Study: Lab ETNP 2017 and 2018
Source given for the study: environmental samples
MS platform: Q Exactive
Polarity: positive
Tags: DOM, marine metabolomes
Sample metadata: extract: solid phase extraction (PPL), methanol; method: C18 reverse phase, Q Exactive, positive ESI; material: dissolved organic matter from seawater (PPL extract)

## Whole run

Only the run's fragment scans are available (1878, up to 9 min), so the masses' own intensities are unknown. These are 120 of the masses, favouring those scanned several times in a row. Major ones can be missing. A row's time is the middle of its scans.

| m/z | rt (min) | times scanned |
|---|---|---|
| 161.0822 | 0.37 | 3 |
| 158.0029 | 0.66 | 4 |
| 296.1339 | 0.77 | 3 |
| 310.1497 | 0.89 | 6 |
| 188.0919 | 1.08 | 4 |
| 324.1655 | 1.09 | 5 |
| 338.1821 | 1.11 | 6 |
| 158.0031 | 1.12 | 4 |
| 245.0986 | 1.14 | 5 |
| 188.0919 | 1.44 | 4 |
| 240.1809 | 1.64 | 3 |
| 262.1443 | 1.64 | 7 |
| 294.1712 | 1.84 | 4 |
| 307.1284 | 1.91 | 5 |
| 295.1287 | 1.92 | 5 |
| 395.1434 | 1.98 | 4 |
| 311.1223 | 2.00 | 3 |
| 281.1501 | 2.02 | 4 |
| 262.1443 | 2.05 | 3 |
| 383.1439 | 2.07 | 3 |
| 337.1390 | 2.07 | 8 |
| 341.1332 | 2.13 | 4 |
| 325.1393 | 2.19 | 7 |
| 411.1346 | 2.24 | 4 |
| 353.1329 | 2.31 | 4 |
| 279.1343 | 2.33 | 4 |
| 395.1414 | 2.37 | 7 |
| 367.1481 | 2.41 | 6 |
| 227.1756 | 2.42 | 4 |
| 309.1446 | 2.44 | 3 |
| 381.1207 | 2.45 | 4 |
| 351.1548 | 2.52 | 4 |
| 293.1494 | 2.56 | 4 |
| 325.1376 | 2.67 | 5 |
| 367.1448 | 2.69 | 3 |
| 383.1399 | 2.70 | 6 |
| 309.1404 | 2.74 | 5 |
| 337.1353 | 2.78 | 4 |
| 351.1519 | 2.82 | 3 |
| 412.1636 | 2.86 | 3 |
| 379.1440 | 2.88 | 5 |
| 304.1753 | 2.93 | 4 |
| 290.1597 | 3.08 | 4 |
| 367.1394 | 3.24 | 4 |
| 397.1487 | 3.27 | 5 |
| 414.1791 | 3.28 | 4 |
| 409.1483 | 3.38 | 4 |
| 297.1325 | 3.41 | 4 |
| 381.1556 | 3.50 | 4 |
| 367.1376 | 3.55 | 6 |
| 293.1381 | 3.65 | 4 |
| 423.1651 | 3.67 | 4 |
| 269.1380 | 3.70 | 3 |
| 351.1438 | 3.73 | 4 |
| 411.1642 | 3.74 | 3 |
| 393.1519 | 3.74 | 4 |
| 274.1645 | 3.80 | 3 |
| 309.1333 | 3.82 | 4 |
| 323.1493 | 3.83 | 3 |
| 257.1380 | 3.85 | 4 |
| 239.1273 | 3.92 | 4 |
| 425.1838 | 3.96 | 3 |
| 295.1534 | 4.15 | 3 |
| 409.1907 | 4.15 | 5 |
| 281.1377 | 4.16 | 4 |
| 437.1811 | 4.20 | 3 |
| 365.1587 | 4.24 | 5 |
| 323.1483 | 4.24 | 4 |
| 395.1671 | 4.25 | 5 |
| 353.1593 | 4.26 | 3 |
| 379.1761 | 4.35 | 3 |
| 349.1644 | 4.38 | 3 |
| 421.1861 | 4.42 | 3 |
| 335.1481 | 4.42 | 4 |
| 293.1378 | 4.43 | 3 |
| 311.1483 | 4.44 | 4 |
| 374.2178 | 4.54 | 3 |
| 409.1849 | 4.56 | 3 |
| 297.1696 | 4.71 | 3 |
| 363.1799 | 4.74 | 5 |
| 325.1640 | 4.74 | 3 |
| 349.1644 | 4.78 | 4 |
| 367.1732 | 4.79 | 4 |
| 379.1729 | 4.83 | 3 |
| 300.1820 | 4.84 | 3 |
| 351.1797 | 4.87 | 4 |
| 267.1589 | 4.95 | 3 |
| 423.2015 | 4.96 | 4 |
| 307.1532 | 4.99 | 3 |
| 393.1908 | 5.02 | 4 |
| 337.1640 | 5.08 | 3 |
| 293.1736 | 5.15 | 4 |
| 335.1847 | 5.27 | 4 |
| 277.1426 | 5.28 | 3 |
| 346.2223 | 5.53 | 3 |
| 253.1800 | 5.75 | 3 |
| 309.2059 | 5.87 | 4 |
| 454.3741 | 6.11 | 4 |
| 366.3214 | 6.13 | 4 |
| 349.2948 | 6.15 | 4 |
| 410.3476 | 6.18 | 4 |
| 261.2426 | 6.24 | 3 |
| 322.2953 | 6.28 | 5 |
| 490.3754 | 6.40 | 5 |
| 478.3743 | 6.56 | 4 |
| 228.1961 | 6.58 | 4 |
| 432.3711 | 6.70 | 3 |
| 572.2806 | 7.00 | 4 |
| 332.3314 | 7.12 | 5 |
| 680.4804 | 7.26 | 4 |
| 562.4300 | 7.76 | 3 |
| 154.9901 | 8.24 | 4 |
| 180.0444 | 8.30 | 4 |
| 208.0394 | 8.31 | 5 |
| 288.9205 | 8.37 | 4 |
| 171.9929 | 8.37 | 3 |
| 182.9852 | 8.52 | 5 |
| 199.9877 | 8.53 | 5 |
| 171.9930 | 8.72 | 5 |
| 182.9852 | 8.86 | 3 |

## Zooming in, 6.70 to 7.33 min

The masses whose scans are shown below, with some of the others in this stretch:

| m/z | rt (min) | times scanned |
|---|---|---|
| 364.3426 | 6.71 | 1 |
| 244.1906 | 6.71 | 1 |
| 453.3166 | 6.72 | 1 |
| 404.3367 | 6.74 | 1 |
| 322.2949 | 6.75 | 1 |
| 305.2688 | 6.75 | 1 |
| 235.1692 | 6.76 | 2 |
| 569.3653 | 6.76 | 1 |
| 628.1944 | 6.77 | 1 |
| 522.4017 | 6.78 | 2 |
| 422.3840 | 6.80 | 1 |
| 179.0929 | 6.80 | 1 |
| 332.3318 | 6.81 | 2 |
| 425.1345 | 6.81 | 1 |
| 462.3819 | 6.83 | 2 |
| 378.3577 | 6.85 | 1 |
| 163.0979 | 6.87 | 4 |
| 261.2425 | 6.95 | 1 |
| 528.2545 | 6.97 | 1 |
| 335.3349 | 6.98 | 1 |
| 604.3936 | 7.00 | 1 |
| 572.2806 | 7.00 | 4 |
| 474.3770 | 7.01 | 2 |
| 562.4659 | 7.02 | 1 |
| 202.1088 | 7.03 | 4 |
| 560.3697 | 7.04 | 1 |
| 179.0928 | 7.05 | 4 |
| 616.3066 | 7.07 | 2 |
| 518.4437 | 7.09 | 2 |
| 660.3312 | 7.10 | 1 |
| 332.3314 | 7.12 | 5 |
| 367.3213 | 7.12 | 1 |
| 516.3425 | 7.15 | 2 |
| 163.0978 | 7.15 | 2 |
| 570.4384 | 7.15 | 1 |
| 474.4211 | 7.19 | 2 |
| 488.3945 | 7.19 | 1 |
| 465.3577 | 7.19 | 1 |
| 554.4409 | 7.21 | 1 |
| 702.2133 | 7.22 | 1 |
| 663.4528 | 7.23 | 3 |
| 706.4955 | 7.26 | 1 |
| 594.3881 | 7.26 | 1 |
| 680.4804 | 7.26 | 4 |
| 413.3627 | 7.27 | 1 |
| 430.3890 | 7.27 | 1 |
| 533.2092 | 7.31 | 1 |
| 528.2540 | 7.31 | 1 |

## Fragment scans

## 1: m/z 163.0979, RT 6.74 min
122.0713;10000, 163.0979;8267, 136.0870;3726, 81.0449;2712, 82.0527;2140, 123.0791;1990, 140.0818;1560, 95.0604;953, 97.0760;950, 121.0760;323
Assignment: Ion formula C8H11N4+; adduct and structure open. Confidence 1.00.
Peak formulas, by exact mass:
- 163.0979 C8H11N4+ (precursor)
- 136.0870 C7H10N3+ loss of HCN
- 122.0713 C6H8N3+ loss of C2H3N
- 97.0760 C5H9N2+ loss of C3H2N2
- 95.0604 C5H7N2+ loss of C3H4N2
- 81.0449 C4H5N2+ loss of C4H6N2

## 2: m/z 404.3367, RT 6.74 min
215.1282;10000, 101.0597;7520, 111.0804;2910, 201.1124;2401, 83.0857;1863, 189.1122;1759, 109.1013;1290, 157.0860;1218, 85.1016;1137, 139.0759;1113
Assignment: Ranked ion formulas (unconfirmed): C22H46NO5+, score 0.84. The first would be C22H42O5 as [M+NH4]+. Under C22H46NO5+: fragment formulas: 215.1282 C11H19O4+, 201.1124 C10H17O4+, 189.1122 C9H17O4+, 157.0860 C8H13O3+, 139.0759 C8H11O2+, 111.0804 C7H11O+, 109.1013 C8H13+, 101.0597 C5H9O2+, 85.1016 C6H13+, 83.0857 C6H11+.

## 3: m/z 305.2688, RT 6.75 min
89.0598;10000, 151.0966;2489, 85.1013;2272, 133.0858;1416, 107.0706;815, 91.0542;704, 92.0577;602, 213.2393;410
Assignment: Ion formula C17H37O4+; adduct and structure open. Confidence 1.00.
Peak formulas, by exact mass:
- 151.0966 C6H15O4+
- 107.0706 C4H11O3+
- 91.0542 C7H7+
- 85.1013 C6H13+

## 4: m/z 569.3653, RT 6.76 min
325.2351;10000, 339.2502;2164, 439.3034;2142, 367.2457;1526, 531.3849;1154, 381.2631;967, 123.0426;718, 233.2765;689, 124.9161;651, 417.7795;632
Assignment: Ranked ion formulas (unconfirmed): C29H54NaO9+, score 0.34.

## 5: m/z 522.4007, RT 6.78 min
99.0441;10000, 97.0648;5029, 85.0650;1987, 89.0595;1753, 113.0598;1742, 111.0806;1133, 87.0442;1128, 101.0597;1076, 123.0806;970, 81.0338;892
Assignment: Ranked ion formulas (unconfirmed): C27H56NO8+, score 0.78. The first would be C27H52O8 as [M+NH4]+. Under C27H56NO8+: peaks explained: 113.0598 C6H9O2+, 111.0806 C7H11O+, 101.0597 C5H9O2+, 99.0441 C5H7O2+, 97.0648 C6H9O+, 87.0442 C4H7O2+, 85.0650 C5H9O+, 81.0338 C5H5O+.

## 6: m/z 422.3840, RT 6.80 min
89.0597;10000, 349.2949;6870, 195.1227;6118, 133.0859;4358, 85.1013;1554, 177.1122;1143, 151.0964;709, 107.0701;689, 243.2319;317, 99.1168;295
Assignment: Ion C23H52NO5+, likely [M+NH4]+ of C23H48O5; structure open. Confidence 0.94.
Candidates for C23H48O5 [M+NH4]+, with the chance of each:
- 2-[2-[2-(2-pentadecoxyethoxy)ethoxy]ethoxy]ethanol, CCCCCCCCCCCCCCCOCCOCCOCCOCCO (52%)
- something else (48%)
Peak formulas, by exact mass:
- 349.2949 C19H41O5+ loss of C4H11N
- 195.1227 C8H19O5+
- 151.0964 C6H15O4+
- 107.0701 C4H11O3+
- 85.1013 C6H13+

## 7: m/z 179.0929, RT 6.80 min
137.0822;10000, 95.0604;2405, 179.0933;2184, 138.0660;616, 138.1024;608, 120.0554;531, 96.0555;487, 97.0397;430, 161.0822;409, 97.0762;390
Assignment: Ion formula C8H11N4O+; adduct and structure open. Confidence 0.96.
Peak formulas, by exact mass:
- 179.0933 C8H11N4O+ (precursor)
- 161.0822 C8H9N4+ loss of H2O
- 138.0660 C6H8N3O+ loss of C2H3N
- 137.0822 C6H9N4+ loss of C2H2O
- 120.0554 C6H6N3+ loss of C2H5NO
- 97.0397 C4H5N2O+ loss of C4H6N2
- 96.0555 C4H6N3+ loss of C4H5NO
- 95.0604 C5H7N2+ loss of C3H4N2O

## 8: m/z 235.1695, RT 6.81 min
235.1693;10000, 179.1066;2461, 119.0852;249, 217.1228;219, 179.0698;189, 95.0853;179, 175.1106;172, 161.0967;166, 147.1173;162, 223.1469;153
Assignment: Ion formula C15H23O2+; adduct and structure open. Confidence 0.98.
Candidates for C15H22O2 [M+H]+, with the chance of each:
- Petasol, C=C(C)C1CC2(C)C(=CC1=O)CCC(O)C2C (31%)
- something else (69%)
Peak formulas, by exact mass:
- 235.1693 C15H23O2+ (precursor)
- 179.1066 C11H15O2+ loss of C4H8
- 161.0967 C11H13O+ loss of C4H10O
- 147.1173 C11H15+ loss of C4H8O2
- 119.0852 C9H11+
- 95.0853 C7H11+

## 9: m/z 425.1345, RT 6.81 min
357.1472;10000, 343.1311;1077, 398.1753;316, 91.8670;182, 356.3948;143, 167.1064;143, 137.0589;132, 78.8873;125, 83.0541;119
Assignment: Ranked ion formulas (unconfirmed): C25H22NaO5+, score 0.16.

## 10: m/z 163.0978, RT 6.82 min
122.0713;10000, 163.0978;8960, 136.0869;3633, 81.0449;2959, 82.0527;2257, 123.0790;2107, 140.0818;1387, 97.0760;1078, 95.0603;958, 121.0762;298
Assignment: Ion formula C8H11N4+; adduct and structure open. Confidence 1.00.
Peak formulas, by exact mass:
- 163.0978 C8H11N4+ (precursor)
- 136.0869 C7H10N3+ loss of HCN
- 122.0713 C6H8N3+ loss of C2H3N
- 97.0760 C5H9N2+ loss of C3H2N2
- 95.0603 C5H7N2+ loss of C3H4N2
- 81.0449 C4H5N2+ loss of C4H6N2

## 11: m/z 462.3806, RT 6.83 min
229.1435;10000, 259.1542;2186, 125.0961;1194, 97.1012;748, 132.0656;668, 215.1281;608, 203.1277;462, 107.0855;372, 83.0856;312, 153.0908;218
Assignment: Ion C25H52NO6+, likely [M+NH4]+ of C25H48O6; structure open. Confidence 0.96.
Peak formulas, by exact mass:
- 229.1435 C12H21O4+
- 215.1281 C11H19O4+
- 203.1277 C10H19O4+
- 125.0961 C8H13O+
- 97.1012 C7H13+

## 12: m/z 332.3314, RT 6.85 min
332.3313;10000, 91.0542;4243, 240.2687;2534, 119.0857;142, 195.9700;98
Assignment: [M]+ of C23H42N: Benzyl-dimethyl-tetradecylammonium, CCCCCCCCCCCCCC[N+](C)(C)Cc1ccccc1, or an isomer much like it. Confidence 0.99.
Peak formulas, by exact mass:
- 332.3313 C23H42N+ (precursor)
- 240.2687 C16H34N+ loss of C7H8
- 91.0542 C7H7+

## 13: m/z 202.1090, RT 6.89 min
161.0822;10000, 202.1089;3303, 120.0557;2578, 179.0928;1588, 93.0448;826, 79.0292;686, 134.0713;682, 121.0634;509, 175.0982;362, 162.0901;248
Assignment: Ion formula C10H12N5+; adduct and structure open. Confidence 0.99.
Peak formulas, by exact mass:
- 202.1089 C10H12N5+ (precursor)
- 161.0822 C8H9N4+ loss of C2H3N
- 134.0713 C7H8N3+ loss of C3H4N2
- 120.0557 C6H6N3+ loss of C4H6N2
- 93.0448 C5H5N2+
- 79.0292 C4H3N2+

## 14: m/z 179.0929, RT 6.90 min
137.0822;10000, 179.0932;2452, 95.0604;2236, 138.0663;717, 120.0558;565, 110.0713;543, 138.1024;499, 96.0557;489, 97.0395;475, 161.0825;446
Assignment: Ion formula C8H11N4O+; adduct and structure open. Confidence 0.96.
Peak formulas, by exact mass:
- 179.0932 C8H11N4O+ (precursor)
- 161.0825 C8H9N4+ loss of H2O
- 138.0663 C6H8N3O+ loss of C2H3N
- 137.0822 C6H9N4+ loss of C2H2O
- 120.0558 C6H6N3+ loss of C2H5NO
- 110.0713 C5H8N3+ loss of C3H3NO
- 97.0395 C4H5N2O+ loss of C4H6N2
- 96.0557 C4H6N3+ loss of C4H5NO
- 95.0604 C5H7N2+ loss of C3H4N2O

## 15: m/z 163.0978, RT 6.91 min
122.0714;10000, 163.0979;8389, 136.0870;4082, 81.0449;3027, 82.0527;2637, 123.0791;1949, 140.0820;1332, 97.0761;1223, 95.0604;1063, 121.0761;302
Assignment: Ion formula C8H11N4+; adduct and structure open. Confidence 1.00.
Peak formulas, by exact mass:
- 163.0979 C8H11N4+ (precursor)
- 136.0870 C7H10N3+ loss of HCN
- 122.0714 C6H8N3+ loss of C2H3N
- 97.0761 C5H9N2+ loss of C3H2N2
- 95.0604 C5H7N2+ loss of C3H4N2
- 81.0449 C4H5N2+ loss of C4H6N2

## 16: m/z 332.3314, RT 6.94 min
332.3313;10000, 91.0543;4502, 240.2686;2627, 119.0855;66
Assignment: [M]+ of C23H42N: Benzyl-dimethyl-tetradecylammonium, CCCCCCCCCCCCCC[N+](C)(C)Cc1ccccc1, or an isomer much like it. Confidence 0.99.
Peak formulas, by exact mass:
- 332.3313 C23H42N+ (precursor)
- 240.2686 C16H34N+ loss of C7H8
- 91.0543 C7H7+

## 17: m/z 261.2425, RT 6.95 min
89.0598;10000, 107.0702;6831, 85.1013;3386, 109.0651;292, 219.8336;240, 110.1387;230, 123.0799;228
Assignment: [M+H]+ of C15H32O3; a weak lead is 2-(2-undecoxyethoxy)ethanol, CCCCCCCCCCCOCCOCCO or something close to it. Confidence 0.52.
Candidates for C15H32O3 [M+H]+, with the chance of each:
- 2-(2-undecoxyethoxy)ethanol, CCCCCCCCCCCOCCOCCO (43%)
- something else (57%)
Peak formulas, by exact mass:
- 107.0702 C4H11O3+
- 85.1013 C6H13+

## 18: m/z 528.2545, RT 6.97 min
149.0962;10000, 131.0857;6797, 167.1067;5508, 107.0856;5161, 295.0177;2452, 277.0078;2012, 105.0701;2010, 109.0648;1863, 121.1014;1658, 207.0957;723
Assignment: Fragments with one fitting formula: 149.0962 C10H13O+, 131.0857 C10H11+, 109.0648 C7H9O+, 107.0856 C8H11+, 105.0701 C8H9+.

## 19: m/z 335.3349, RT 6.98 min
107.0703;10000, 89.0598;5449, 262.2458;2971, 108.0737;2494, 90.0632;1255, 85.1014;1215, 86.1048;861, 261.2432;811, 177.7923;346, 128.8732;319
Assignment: Ion formula probably C19H44NO3+. The selected precursor is its M+1 isotope peak. Confidence 0.79.

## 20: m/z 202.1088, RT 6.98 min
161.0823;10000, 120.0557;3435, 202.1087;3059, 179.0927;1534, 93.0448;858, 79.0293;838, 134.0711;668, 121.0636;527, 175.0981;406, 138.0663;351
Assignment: Ion formula C10H12N5+; adduct and structure open. Confidence 0.99.
Peak formulas, by exact mass:
- 202.1087 C10H12N5+ (precursor)
- 175.0981 C9H11N4+ loss of HCN
- 161.0823 C8H9N4+ loss of C2H3N
- 134.0711 C7H8N3+ loss of C3H4N2
- 120.0557 C6H6N3+ loss of C4H6N2
- 93.0448 C5H5N2+
- 79.0293 C4H3N2+

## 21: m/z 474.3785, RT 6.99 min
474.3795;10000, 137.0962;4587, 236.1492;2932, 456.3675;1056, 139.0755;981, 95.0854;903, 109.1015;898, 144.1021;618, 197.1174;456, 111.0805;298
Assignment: LDGTS 16:0, C26H51NO6, [M+H]+; lyso-DGTS or lyso-DGTA betaine lipid by its class-specific fragments.
Peak formulas, by exact mass:
- 474.3795 C26H52NO6+ (precursor)
- 456.3675 C26H50NO5+ loss of H2O
- 236.1492 C10H22NO5+
- 197.1174 C11H17O3+
- 144.1021 C7H14NO2+
- 139.0755 C8H11O2+
- 137.0962 C9H13O+
- 111.0805 C7H11O+
- 109.1015 C8H13+
- 95.0854 C7H11+

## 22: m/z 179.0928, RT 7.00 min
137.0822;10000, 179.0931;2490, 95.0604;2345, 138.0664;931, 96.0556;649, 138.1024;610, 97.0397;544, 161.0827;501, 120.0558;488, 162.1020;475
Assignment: Ion formula C8H11N4O+; adduct and structure open. Confidence 0.96.
Peak formulas, by exact mass:
- 179.0931 C8H11N4O+ (precursor)
- 161.0827 C8H9N4+ loss of H2O
- 138.0664 C6H8N3O+ loss of C2H3N
- 137.0822 C6H9N4+ loss of C2H2O
- 120.0558 C6H6N3+ loss of C2H5NO
- 97.0397 C4H5N2O+ loss of C4H6N2
- 96.0556 C4H6N3+ loss of C4H5NO
- 95.0604 C5H7N2+ loss of C3H4N2O

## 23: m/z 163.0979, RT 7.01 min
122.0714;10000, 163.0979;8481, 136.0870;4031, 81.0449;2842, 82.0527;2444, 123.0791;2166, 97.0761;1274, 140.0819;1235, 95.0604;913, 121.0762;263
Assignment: Ion formula C8H11N4+; adduct and structure open. Confidence 1.00.
Peak formulas, by exact mass:
- 163.0979 C8H11N4+ (precursor)
- 136.0870 C7H10N3+ loss of HCN
- 122.0714 C6H8N3+ loss of C2H3N
- 97.0761 C5H9N2+ loss of C3H2N2
- 95.0604 C5H7N2+ loss of C3H4N2
- 81.0449 C4H5N2+ loss of C4H6N2

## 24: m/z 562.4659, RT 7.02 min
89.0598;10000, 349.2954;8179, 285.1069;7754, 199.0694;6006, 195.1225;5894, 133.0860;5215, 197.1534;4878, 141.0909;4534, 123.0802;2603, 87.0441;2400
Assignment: Ion formula C31H64NO7+; adduct and structure open. Confidence 0.99.
Peak formulas, by exact mass:
- 349.2954 C19H41O5+
- 197.1534 C12H21O2+
- 195.1225 C8H19O5+
- 141.0909 C8H13O2+
- 87.0441 C4H7O2+

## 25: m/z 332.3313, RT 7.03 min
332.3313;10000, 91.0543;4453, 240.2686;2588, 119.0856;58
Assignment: [M]+ of C23H42N: Benzyl-dimethyl-tetradecylammonium, CCCCCCCCCCCCCC[N+](C)(C)Cc1ccccc1, or an isomer much like it. Confidence 0.99.
Peak formulas, by exact mass:
- 332.3313 C23H42N+ (precursor)
- 240.2686 C16H34N+ loss of C7H8
- 91.0543 C7H7+

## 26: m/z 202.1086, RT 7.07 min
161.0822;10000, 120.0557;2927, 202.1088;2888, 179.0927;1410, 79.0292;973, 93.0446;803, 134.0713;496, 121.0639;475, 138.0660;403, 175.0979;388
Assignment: Ion formula C10H12N5+; adduct and structure open. Confidence 0.99.
Peak formulas, by exact mass:
- 202.1088 C10H12N5+ (precursor)
- 161.0822 C8H9N4+ loss of C2H3N
- 134.0713 C7H8N3+ loss of C3H4N2
- 120.0557 C6H6N3+ loss of C4H6N2
- 93.0446 C5H5N2+
- 79.0292 C4H3N2+

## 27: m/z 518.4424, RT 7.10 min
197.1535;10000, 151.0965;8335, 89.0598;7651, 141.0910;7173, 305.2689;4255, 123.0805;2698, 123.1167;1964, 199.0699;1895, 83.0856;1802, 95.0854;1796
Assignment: Ion C29H60NO6+, likely [M+NH4]+ of C29H56O6; structure open. Confidence 0.99.
Peak formulas, by exact mass:
- 305.2689 C17H37O4+
- 197.1535 C12H21O2+
- 151.0965 C6H15O4+
- 141.0910 C8H13O2+
- 123.1167 C9H15+
- 95.0854 C7H11+
- 83.0856 C6H11+

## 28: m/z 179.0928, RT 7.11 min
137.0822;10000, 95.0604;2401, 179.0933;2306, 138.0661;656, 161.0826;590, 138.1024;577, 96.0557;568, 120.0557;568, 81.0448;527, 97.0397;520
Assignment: Ion formula C8H11N4O+; adduct and structure open. Confidence 0.99.
Peak formulas, by exact mass:
- 179.0933 C8H11N4O+ (precursor)
- 161.0826 C8H9N4+ loss of H2O
- 138.0661 C6H8N3O+ loss of C2H3N
- 137.0822 C6H9N4+ loss of C2H2O
- 120.0557 C6H6N3+ loss of C2H5NO
- 97.0397 C4H5N2O+ loss of C4H6N2
- 96.0557 C4H6N3+ loss of C4H5NO
- 95.0604 C5H7N2+ loss of C3H4N2O
- 81.0448 C4H5N2+ loss of C4H6N2O

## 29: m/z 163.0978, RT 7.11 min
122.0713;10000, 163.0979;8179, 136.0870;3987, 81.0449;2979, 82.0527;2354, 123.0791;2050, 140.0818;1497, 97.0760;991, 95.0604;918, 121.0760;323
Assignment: Ion formula C8H11N4+; adduct and structure open. Confidence 1.00.
Peak formulas, by exact mass:
- 163.0979 C8H11N4+ (precursor)
- 136.0870 C7H10N3+ loss of HCN
- 122.0713 C6H8N3+ loss of C2H3N
- 97.0760 C5H9N2+ loss of C3H2N2
- 95.0604 C5H7N2+ loss of C3H4N2
- 81.0449 C4H5N2+ loss of C4H6N2

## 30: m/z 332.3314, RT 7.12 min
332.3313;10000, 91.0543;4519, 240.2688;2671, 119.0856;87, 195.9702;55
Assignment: [M]+ of C23H42N: Benzyl-dimethyl-tetradecylammonium, CCCCCCCCCCCCCC[N+](C)(C)Cc1ccccc1, or an isomer much like it. Confidence 0.99. Class: Benzene and substituted derivatives.
Peak formulas, by exact mass:
- 332.3313 C23H42N+ (precursor)
- 240.2688 C16H34N+ loss of C7H8
- 91.0543 C7H7+

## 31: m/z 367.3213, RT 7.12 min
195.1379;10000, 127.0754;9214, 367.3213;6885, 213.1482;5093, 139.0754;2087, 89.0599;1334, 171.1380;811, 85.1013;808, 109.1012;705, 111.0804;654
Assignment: Level 4: C23H43O3+.
Peak formulas, by exact mass:
- 367.3213 C23H43O3+ (precursor)
- 213.1482 C12H21O3+
- 195.1379 C12H19O2+
- 171.1380 C10H19O2+
- 139.0754 C8H11O2+
- 127.0754 C7H11O2+
- 111.0804 C7H11O+
- 109.1012 C8H13+
- 85.1013 C6H13+

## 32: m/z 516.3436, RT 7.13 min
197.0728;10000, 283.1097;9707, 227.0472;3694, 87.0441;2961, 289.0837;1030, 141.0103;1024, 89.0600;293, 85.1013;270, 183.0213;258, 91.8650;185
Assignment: Ion formula probably C28H51ClNO5+. Confidence 0.64.
Candidates for C28H47ClO5 [M+NH4]+, with the chance of each:
- CCCCCCCCCCCOCCOCCOC(=O)CCc1cc(Cl)c(O)c(C(C)(C)C)c1 (in silico) (12%)
- something else (88%)
Peak formulas, by exact mass:
- 289.0837 C13H18ClO5+
- 283.1097 C15H20ClO3+
- 227.0472 C11H12ClO3+
- 197.0728 C11H14ClO+
- 141.0103 C7H6ClO+
- 87.0441 C4H7O2+

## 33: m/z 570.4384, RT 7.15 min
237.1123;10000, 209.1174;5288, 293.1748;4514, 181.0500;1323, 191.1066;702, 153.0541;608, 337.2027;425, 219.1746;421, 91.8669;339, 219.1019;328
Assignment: Ranked ion formulas (unconfirmed): C32H60NO7+, score 0.20.

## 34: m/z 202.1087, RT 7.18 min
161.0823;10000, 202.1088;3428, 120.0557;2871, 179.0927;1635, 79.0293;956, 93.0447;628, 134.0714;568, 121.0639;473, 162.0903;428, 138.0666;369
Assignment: Ion formula C10H12N5+; adduct and structure open. Confidence 0.99.
Peak formulas, by exact mass:
- 202.1088 C10H12N5+ (precursor)
- 161.0823 C8H9N4+ loss of C2H3N
- 134.0714 C7H8N3+ loss of C3H4N2
- 120.0557 C6H6N3+ loss of C4H6N2
- 93.0447 C5H5N2+
- 79.0293 C4H3N2+

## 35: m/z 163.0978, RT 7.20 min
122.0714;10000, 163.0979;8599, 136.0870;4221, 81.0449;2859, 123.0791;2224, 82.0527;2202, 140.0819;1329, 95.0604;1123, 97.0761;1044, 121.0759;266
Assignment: Ion formula C8H11N4+; adduct and structure open. Confidence 1.00.
Peak formulas, by exact mass:
- 163.0979 C8H11N4+ (precursor)
- 136.0870 C7H10N3+ loss of HCN
- 122.0714 C6H8N3+ loss of C2H3N
- 97.0761 C5H9N2+ loss of C3H2N2
- 95.0604 C5H7N2+ loss of C3H4N2
- 81.0449 C4H5N2+ loss of C4H6N2

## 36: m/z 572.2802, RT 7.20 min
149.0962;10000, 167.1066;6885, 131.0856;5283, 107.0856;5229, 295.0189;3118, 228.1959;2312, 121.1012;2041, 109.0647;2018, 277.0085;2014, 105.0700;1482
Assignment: Fragments with one fitting formula: 149.0962 C10H13O+, 131.0856 C10H11+, 109.0647 C7H9O+, 107.0856 C8H11+, 105.0700 C8H9+.

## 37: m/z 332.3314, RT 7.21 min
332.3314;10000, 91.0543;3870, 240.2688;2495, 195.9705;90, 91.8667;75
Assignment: [M]+ of C23H42N: Benzyl-dimethyl-tetradecylammonium, CCCCCCCCCCCCCC[N+](C)(C)Cc1ccccc1, or an isomer much like it. Confidence 0.99. Class: Benzene and substituted derivatives.
Peak formulas, by exact mass:
- 332.3314 C23H42N+ (precursor)
- 240.2688 C16H34N+ loss of C7H8
- 91.0543 C7H7+

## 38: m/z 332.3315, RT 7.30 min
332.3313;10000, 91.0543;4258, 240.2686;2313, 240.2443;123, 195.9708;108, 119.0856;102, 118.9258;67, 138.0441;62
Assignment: [M]+ of C23H42N: Benzyl-dimethyl-tetradecylammonium, CCCCCCCCCCCCCC[N+](C)(C)Cc1ccccc1, or an isomer much like it. Confidence 0.99. Class: Benzene and substituted derivatives.
Peak formulas, by exact mass:
- 332.3313 C23H42N+ (precursor)
- 240.2686 C16H34N+ loss of C7H8
- 91.0543 C7H7+

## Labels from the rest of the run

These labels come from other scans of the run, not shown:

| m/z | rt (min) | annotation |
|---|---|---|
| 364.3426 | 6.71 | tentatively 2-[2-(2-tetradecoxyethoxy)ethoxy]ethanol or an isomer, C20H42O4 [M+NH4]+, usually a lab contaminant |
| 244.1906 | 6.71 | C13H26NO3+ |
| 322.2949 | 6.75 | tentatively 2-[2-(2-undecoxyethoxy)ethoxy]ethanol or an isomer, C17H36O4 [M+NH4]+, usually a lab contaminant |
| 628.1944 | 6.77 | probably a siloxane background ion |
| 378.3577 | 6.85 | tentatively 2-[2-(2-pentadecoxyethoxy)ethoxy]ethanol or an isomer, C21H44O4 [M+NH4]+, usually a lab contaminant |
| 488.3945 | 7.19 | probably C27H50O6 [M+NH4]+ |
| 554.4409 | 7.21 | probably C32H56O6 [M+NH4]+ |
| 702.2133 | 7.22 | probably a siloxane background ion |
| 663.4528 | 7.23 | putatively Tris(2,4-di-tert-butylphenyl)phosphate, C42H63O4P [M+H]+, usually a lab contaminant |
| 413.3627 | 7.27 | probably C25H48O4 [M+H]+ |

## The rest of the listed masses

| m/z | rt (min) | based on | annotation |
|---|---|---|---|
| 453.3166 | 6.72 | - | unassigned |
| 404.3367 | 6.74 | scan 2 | unassigned |
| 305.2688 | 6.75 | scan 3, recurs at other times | C17H37O4+ (perhaps background, or a peak's tail) |
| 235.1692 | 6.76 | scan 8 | C15H23O2+ |
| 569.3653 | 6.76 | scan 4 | unassigned |
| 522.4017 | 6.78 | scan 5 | unassigned |
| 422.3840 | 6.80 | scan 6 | probably C23H48O5 [M+NH4]+ |
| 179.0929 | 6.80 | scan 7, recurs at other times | C8H11N4O+ (perhaps background, or a peak's tail) |
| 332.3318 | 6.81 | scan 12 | Benzyl-dimethyl-tetradecylammonium or an isomer, C23H42N [M]+, usually a lab contaminant |
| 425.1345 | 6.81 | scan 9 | unassigned |
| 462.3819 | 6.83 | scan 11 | probably C25H48O6 [M+NH4]+ |
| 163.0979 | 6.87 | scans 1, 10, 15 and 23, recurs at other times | C8H11N4+ (perhaps background, or a peak's tail) |
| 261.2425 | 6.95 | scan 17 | tentatively 2-(2-undecoxyethoxy)ethanol or an isomer, C15H32O3 [M+H]+, usually a lab contaminant |
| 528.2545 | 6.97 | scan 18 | unassigned |
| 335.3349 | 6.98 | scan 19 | perhaps an isotope peak of C19H44NO3+ |
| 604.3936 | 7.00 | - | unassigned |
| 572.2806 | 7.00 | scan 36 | unassigned |
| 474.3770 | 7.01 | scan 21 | LDGTS 16:0, C26H51NO6 [M+H]+ |
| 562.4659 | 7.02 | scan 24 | C31H64NO7+ |
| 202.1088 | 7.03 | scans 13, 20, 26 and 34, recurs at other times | C10H12N5+ (perhaps background, or a peak's tail) |
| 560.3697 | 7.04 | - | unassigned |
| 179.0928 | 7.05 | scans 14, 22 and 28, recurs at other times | C8H11N4O+ (perhaps background, or a peak's tail) |
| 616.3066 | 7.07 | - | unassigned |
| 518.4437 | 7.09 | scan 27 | probably C29H56O6 [M+NH4]+ |
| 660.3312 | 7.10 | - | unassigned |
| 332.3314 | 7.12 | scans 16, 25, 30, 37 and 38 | Benzyl-dimethyl-tetradecylammonium or an isomer, C23H42N [M]+, usually a lab contaminant |
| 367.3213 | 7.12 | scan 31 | C23H43O3+ |
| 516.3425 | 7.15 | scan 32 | tentatively C28H51ClNO5+ |
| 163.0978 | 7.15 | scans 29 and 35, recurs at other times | C8H11N4+ (perhaps background, or a peak's tail) |
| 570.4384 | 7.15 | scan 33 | unassigned |
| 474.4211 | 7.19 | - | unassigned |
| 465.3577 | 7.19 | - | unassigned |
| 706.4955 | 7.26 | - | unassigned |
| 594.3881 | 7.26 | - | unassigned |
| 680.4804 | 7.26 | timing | probably [M+NH4]+ of the molecule that gives 663.4528 (putatively Tris(2,4-di-tert-butylphenyl)phosphate), usually a lab contaminant |
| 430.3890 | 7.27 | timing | probably [M+NH4]+ of the molecule that gives 413.3627 (C25H48O4) |
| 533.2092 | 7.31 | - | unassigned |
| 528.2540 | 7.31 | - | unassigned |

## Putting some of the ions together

- At 7.23 min, 2 masses probably come from one molecule, putatively Tris(2,4-di-tert-butylphenyl)phosphate (C42H63O4P), usually a lab contaminant: 663.4528 [M+H]+ and 680.4804 [M+NH4]+.
- At 7.27 min, 2 masses probably come from one molecule, C25H48O4: 413.3627 [M+H]+ and 430.3890 [M+NH4]+.